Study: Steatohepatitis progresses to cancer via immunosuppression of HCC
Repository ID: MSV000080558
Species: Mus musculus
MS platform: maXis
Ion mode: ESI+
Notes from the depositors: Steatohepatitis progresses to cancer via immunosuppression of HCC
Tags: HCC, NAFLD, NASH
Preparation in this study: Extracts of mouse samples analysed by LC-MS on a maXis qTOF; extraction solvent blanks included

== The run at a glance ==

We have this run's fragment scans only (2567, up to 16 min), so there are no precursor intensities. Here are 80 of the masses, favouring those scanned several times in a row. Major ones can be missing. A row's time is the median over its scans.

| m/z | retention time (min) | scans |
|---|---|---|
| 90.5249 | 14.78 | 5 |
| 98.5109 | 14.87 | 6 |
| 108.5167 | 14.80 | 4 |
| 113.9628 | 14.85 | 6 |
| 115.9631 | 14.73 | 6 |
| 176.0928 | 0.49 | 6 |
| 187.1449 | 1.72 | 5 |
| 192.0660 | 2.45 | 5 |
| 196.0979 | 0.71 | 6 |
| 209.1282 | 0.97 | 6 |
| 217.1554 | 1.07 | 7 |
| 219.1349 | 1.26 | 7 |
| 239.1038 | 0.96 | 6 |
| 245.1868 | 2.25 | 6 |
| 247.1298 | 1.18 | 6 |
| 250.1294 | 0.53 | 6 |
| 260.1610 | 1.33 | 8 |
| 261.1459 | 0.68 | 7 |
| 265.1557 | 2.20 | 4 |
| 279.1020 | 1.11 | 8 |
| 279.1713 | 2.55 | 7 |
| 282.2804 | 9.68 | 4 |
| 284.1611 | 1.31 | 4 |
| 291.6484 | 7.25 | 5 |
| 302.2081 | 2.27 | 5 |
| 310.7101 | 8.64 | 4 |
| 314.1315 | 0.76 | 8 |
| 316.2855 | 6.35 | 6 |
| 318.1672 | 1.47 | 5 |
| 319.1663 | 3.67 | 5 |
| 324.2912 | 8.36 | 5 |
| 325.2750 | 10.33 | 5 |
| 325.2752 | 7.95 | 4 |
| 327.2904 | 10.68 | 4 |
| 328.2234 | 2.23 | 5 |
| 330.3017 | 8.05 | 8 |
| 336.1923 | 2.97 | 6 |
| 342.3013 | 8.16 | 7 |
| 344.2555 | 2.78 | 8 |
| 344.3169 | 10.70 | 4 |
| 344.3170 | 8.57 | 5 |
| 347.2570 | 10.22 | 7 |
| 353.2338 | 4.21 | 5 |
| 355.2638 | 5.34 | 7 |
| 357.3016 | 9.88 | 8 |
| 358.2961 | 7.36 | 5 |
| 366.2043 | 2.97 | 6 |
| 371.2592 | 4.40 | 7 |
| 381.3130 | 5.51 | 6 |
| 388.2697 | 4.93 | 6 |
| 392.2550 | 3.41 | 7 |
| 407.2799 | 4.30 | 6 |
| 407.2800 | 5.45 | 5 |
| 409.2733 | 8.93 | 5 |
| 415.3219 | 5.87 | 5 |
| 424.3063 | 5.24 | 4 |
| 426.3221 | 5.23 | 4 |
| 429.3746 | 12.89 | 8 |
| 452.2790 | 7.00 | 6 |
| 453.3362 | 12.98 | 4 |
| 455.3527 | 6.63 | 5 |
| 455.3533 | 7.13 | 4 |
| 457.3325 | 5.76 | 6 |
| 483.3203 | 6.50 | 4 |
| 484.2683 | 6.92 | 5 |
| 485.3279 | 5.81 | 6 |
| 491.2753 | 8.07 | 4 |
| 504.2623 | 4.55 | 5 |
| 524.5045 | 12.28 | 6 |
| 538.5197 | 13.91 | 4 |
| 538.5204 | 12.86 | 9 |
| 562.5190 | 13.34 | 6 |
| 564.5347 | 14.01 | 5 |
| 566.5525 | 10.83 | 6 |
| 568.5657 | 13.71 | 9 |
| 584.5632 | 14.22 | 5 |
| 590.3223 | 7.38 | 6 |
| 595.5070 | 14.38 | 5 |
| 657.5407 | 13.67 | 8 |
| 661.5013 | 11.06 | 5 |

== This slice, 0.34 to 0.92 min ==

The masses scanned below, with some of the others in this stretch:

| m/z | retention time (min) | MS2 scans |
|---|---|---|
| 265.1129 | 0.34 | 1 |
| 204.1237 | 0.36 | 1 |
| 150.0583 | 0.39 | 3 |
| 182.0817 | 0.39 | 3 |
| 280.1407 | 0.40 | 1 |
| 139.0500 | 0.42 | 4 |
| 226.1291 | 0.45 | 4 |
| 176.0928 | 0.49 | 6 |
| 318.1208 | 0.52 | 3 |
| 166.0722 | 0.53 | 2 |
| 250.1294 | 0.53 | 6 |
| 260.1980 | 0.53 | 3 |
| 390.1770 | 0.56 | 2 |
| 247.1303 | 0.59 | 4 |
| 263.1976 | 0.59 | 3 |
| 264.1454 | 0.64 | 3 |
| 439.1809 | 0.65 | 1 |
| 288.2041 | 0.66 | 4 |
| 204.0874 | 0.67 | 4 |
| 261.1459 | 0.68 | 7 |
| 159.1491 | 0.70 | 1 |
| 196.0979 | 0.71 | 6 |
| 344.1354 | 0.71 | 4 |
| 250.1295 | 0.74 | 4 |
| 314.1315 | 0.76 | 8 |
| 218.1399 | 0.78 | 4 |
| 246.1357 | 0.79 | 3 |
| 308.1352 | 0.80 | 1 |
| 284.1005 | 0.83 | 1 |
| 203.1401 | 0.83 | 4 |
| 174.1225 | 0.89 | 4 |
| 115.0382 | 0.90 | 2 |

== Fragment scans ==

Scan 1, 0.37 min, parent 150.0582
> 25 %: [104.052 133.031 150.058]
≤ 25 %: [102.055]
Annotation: Ion formula C5H12NO2S+; adduct and structure open. Likely class: Carboxylic acids and derivatives.
Assigned peaks: 102.055 C4H8NO2+ (loss of CH4S) | 104.052 C4H10NS+ (loss of CH2O2) | 133.031 C5H9O2S+ (loss of NH3) | 150.058 C5H12NO2S+ (precursor)

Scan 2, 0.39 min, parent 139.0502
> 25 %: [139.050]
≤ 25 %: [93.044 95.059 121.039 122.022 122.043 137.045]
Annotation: Likely formula C6H6N2O2 ([M+H]+, ion C6H7N2O2+).
Assigned peaks: 93.044 C5H5N2+ (loss of CH2O2) | 95.059 C5H7N2+ (loss of CO2) | 121.039 C6H5N2O+ (loss of H2O)
Chance of each structure for C6H6N2O2 [M+H]+: Urocanic acid, O=C(O)C=Cc1cnc[nH]1: 0.48 | 2-aminonicotinic acid, Nc1ncccc1C(=O)O: 0.05 | 4-aminonicotinic acid, Nc1ccncc1C(=O)O: 0.03 | something else: 0.44

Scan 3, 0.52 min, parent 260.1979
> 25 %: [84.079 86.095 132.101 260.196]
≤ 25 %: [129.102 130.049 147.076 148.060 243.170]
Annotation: Likely formula C12H25N3O3 ([M+H]+, ion C12H26N3O3+). Likely class: Carboxylic acids and derivatives.
Assigned peaks: 84.079 C5H10N+ | 86.095 C5H12N+ | 129.102 C6H13N2O+ | 130.049 C5H8NO3+ | 132.101 C6H14NO2+ | 147.076 C5H11N2O3+ | 243.170 C12H23N2O3+ (loss of NH3) | 260.196 C12H26N3O3+ (precursor)

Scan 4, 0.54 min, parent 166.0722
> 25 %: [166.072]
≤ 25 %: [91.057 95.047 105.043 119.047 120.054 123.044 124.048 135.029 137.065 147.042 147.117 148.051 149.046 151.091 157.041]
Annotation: Ion formula probably C6H8N5O+.
Assigned peaks: 135.029 C5H3N4O+ (loss of CH5N) | 149.046 C6H5N4O+ (loss of NH3) | 166.072 C6H8N5O+ (precursor)
Chance of each structure for C6H7N5O [M+H]+: 7-MeG, Cn1cnc2nc(N)nc(O)c21: 0.30 | something else: 0.70

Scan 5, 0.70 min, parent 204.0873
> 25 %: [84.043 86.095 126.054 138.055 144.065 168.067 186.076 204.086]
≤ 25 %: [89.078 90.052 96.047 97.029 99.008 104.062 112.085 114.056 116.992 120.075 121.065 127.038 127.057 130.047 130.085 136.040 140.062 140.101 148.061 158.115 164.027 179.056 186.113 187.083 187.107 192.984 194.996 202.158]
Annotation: Ion formula C8H14NO5+; adduct and structure open. Likely class: Organooxygen compounds. Possibly formed in the source.
Assigned peaks: 86.095 C5H12N+ | 97.029 C5H5O2+ | 99.008 C4H3O3+ | 114.056 C5H8NO2+ (loss of C3H6O3) | 126.054 C6H8NO2+ (loss of C2H6O3) | 127.038 C6H7O3+ (loss of C2H7NO2) | 130.085 C6H12NO2+ (loss of C2H2O3) | 136.040 C7H6NO2+ | 138.055 C7H8NO2+ | 144.065 C6H10NO3+ (loss of C2H4O2) | 148.061 C5H10NO4+ (loss of C3H4O) | 186.076 C8H12NO4+ (loss of H2O) | 204.086 C8H14NO5+ (precursor)

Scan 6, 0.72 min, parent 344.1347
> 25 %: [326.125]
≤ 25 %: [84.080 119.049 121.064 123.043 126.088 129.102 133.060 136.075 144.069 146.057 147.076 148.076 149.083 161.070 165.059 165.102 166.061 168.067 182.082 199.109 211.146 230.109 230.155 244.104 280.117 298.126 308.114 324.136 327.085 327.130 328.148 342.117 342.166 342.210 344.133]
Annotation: Ion formula probably C15H22NO8+.
Assigned peaks: 84.080 C5H10N+ | 119.049 C8H7O+ | 121.064 C8H9O+ | 123.043 C7H7O2+ | 136.075 C8H10NO+ | 148.076 C9H10NO+ | 168.067 C8H10NO3+ | 182.082 C9H12NO3+ | 244.104 C7H18NO8+ | 280.117 C14H18NO5+ (loss of CH2O2 + H2O) | 298.126 C14H20NO6+ (loss of CH2O2) | 308.114 C15H18NO6+ (loss of 2 H2O) | 326.125 C15H20NO7+ (loss of H2O) | 344.133 C15H22NO8+ (precursor)
Chance of each structure for C15H21NO8 [M+H]+: N-Fructosyl tyrosine, O=C(O)C(Cc1ccc(O)cc1)NCC1(O)OC(CO)C(O)C1O: 0.19 | something else: 0.81

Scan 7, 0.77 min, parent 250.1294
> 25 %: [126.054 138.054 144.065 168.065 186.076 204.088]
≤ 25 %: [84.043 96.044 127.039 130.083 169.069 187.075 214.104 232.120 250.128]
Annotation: [M+H]+ of C10H19NO6; best candidate, uncertain: CCOC1OC(CO)C(O)C(O)C1NC(C)=O. Likely class: Organooxygen compounds.
Assigned peaks: 84.043 C4H6NO+ | 96.044 C5H6NO+ | 126.054 C6H8NO2+ | 127.039 C6H7O3+ | 138.054 C7H8NO2+ | 144.065 C6H10NO3+ | 168.065 C8H10NO3+ | 186.076 C8H12NO4+ | 204.088 C8H14NO5+ (loss of C2H6O) | 250.128 C10H20NO6+ (precursor)
Chance of each structure for C10H19NO6 [M+H]+: CCOC1OC(CO)C(O)C(O)C1NC(C)=O: 0.60 | something else: 0.40

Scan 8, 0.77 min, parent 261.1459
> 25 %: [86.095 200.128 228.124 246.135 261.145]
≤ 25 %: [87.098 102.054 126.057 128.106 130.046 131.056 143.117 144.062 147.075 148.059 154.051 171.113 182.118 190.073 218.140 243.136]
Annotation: Likely formula C11H20N2O5 ([M+H]+, ion C11H21N2O5+).
Assigned peaks: 86.095 C5H12N+ | 102.054 C4H8NO2+ | 128.106 C7H14NO+ | 143.117 C7H15N2O+ | 147.075 C5H11N2O3+ | 148.059 C5H10NO4+ | 171.113 C8H15N2O2+ (loss of C3H6O3) | 182.118 C10H16NO2+ (loss of CH5NO3) | 200.128 C10H18NO3+ (loss of CH3NO2) | 218.140 C10H20NO4+ (loss of HNCO) | 261.145 C11H21N2O5+ (precursor)

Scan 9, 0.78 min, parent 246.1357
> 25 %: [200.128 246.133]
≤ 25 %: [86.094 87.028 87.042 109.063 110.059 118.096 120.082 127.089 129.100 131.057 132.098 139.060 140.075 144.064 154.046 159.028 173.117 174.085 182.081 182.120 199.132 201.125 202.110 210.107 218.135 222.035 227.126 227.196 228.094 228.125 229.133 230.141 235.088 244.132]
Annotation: Ion formula probably C11H20NO5+. A better scan would help confirm this.

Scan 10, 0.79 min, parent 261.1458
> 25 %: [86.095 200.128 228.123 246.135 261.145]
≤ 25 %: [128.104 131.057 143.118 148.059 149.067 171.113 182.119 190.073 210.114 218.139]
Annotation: Likely formula C11H20N2O5 ([M+H]+, ion C11H21N2O5+).

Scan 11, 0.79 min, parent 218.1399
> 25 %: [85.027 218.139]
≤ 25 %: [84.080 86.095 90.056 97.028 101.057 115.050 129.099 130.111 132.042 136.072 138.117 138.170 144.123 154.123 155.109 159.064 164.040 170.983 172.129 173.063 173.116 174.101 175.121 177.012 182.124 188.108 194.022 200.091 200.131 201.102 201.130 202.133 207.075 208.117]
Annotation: Ion formula C10H20NO4+; adduct and structure open.

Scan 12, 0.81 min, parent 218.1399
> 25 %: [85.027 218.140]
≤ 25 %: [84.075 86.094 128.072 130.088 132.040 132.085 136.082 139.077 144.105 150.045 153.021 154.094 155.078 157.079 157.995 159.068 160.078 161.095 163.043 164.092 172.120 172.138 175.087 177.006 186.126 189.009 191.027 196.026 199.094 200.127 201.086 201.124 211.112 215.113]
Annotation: Ion formula C10H20NO4+; adduct and structure open.

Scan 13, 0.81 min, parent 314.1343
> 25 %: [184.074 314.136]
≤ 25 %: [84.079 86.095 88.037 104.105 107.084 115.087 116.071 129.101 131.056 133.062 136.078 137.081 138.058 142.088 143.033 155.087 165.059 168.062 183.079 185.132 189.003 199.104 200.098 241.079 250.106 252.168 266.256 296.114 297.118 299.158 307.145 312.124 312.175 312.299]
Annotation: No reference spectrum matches. No formula scored well. Low-mass fragments fit 155.087 C12H11+, 116.071 C5H10NO2+, 115.087 C5H11N2O+.

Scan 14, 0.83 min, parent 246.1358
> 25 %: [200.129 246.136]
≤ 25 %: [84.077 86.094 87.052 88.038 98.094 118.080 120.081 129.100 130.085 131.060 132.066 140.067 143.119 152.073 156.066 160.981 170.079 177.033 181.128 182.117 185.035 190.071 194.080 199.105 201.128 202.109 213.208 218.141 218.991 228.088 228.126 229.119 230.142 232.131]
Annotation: Likely formula C11H19NO5 ([M+H]+, ion C11H20NO5+). A better scan would help confirm this.
Assigned peaks: 120.081 C8H10N+ | 130.085 C6H12NO2+ | 132.066 C5H10NO3+ | 156.066 C7H10NO3+ (loss of C4H10O2) | 182.117 C10H16NO2+ (loss of CH2O2 + H2O) | 190.071 C7H12NO5+ (loss of C4H8) | 194.080 C10H12NO3+ | 200.129 C10H18NO3+ (loss of CH2O2) | 202.109 C9H16NO4+ (loss of C2H4O) | 246.136 C11H20NO5+ (precursor)

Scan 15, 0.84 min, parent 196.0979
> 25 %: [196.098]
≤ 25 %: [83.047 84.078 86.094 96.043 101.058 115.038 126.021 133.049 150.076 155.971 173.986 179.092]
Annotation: Ion formula C10H14NO3+; adduct and structure open. A better scan would help confirm this.

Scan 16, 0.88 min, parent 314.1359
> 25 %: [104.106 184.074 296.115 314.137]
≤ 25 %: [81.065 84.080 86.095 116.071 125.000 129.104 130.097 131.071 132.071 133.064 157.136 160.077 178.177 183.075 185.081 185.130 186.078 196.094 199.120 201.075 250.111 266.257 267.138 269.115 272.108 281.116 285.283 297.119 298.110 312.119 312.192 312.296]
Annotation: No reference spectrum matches. Candidate ion formulas, none certain: C11H25NO7P+ 0.09. Low-mass fragments fit 116.071 C5H10NO2+, 104.106 C5H14NO+, 84.080 C5H10N+.

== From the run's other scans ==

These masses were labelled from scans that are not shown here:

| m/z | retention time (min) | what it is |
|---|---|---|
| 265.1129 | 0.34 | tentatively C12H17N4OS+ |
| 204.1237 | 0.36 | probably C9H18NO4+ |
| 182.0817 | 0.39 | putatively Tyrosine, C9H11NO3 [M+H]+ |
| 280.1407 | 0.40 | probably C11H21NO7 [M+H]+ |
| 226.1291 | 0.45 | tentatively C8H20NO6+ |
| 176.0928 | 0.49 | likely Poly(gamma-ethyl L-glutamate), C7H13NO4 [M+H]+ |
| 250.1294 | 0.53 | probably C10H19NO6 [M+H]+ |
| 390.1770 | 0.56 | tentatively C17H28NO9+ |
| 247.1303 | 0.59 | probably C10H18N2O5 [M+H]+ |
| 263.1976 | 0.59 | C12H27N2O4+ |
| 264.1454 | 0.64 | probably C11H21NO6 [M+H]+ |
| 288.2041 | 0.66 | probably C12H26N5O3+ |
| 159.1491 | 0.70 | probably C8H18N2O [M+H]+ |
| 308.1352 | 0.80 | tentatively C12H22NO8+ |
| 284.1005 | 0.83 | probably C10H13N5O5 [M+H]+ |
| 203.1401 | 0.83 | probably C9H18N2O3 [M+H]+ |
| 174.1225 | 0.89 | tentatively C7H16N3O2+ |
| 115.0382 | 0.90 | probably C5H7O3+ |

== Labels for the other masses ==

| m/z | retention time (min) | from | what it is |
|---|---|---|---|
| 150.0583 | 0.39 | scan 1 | C5H12NO2S+ |
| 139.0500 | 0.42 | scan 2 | probably C6H6N2O2 [M+H]+ |
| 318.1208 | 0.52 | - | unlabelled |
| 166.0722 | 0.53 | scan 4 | tentatively C6H8N5O+ |
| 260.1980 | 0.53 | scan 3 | probably C12H25N3O3 [M+H]+ |
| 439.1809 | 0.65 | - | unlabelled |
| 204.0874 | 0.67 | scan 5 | C8H14NO5+ |
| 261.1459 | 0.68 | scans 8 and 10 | probably C11H20N2O5 [M+H]+ |
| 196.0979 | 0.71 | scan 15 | probably C10H14NO3+ |
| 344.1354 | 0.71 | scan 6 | tentatively C15H22NO8+ |
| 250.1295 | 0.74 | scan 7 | tentatively CCOC1OC(CO)C(O)C(O)C1NC(C)=O, C10H19NO6 [M+H]+ |
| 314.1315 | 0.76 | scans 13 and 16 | unlabelled |
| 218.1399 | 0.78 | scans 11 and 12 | probably C10H20NO4+ |
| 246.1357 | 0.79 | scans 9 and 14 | probably C11H19NO5 [M+H]+ |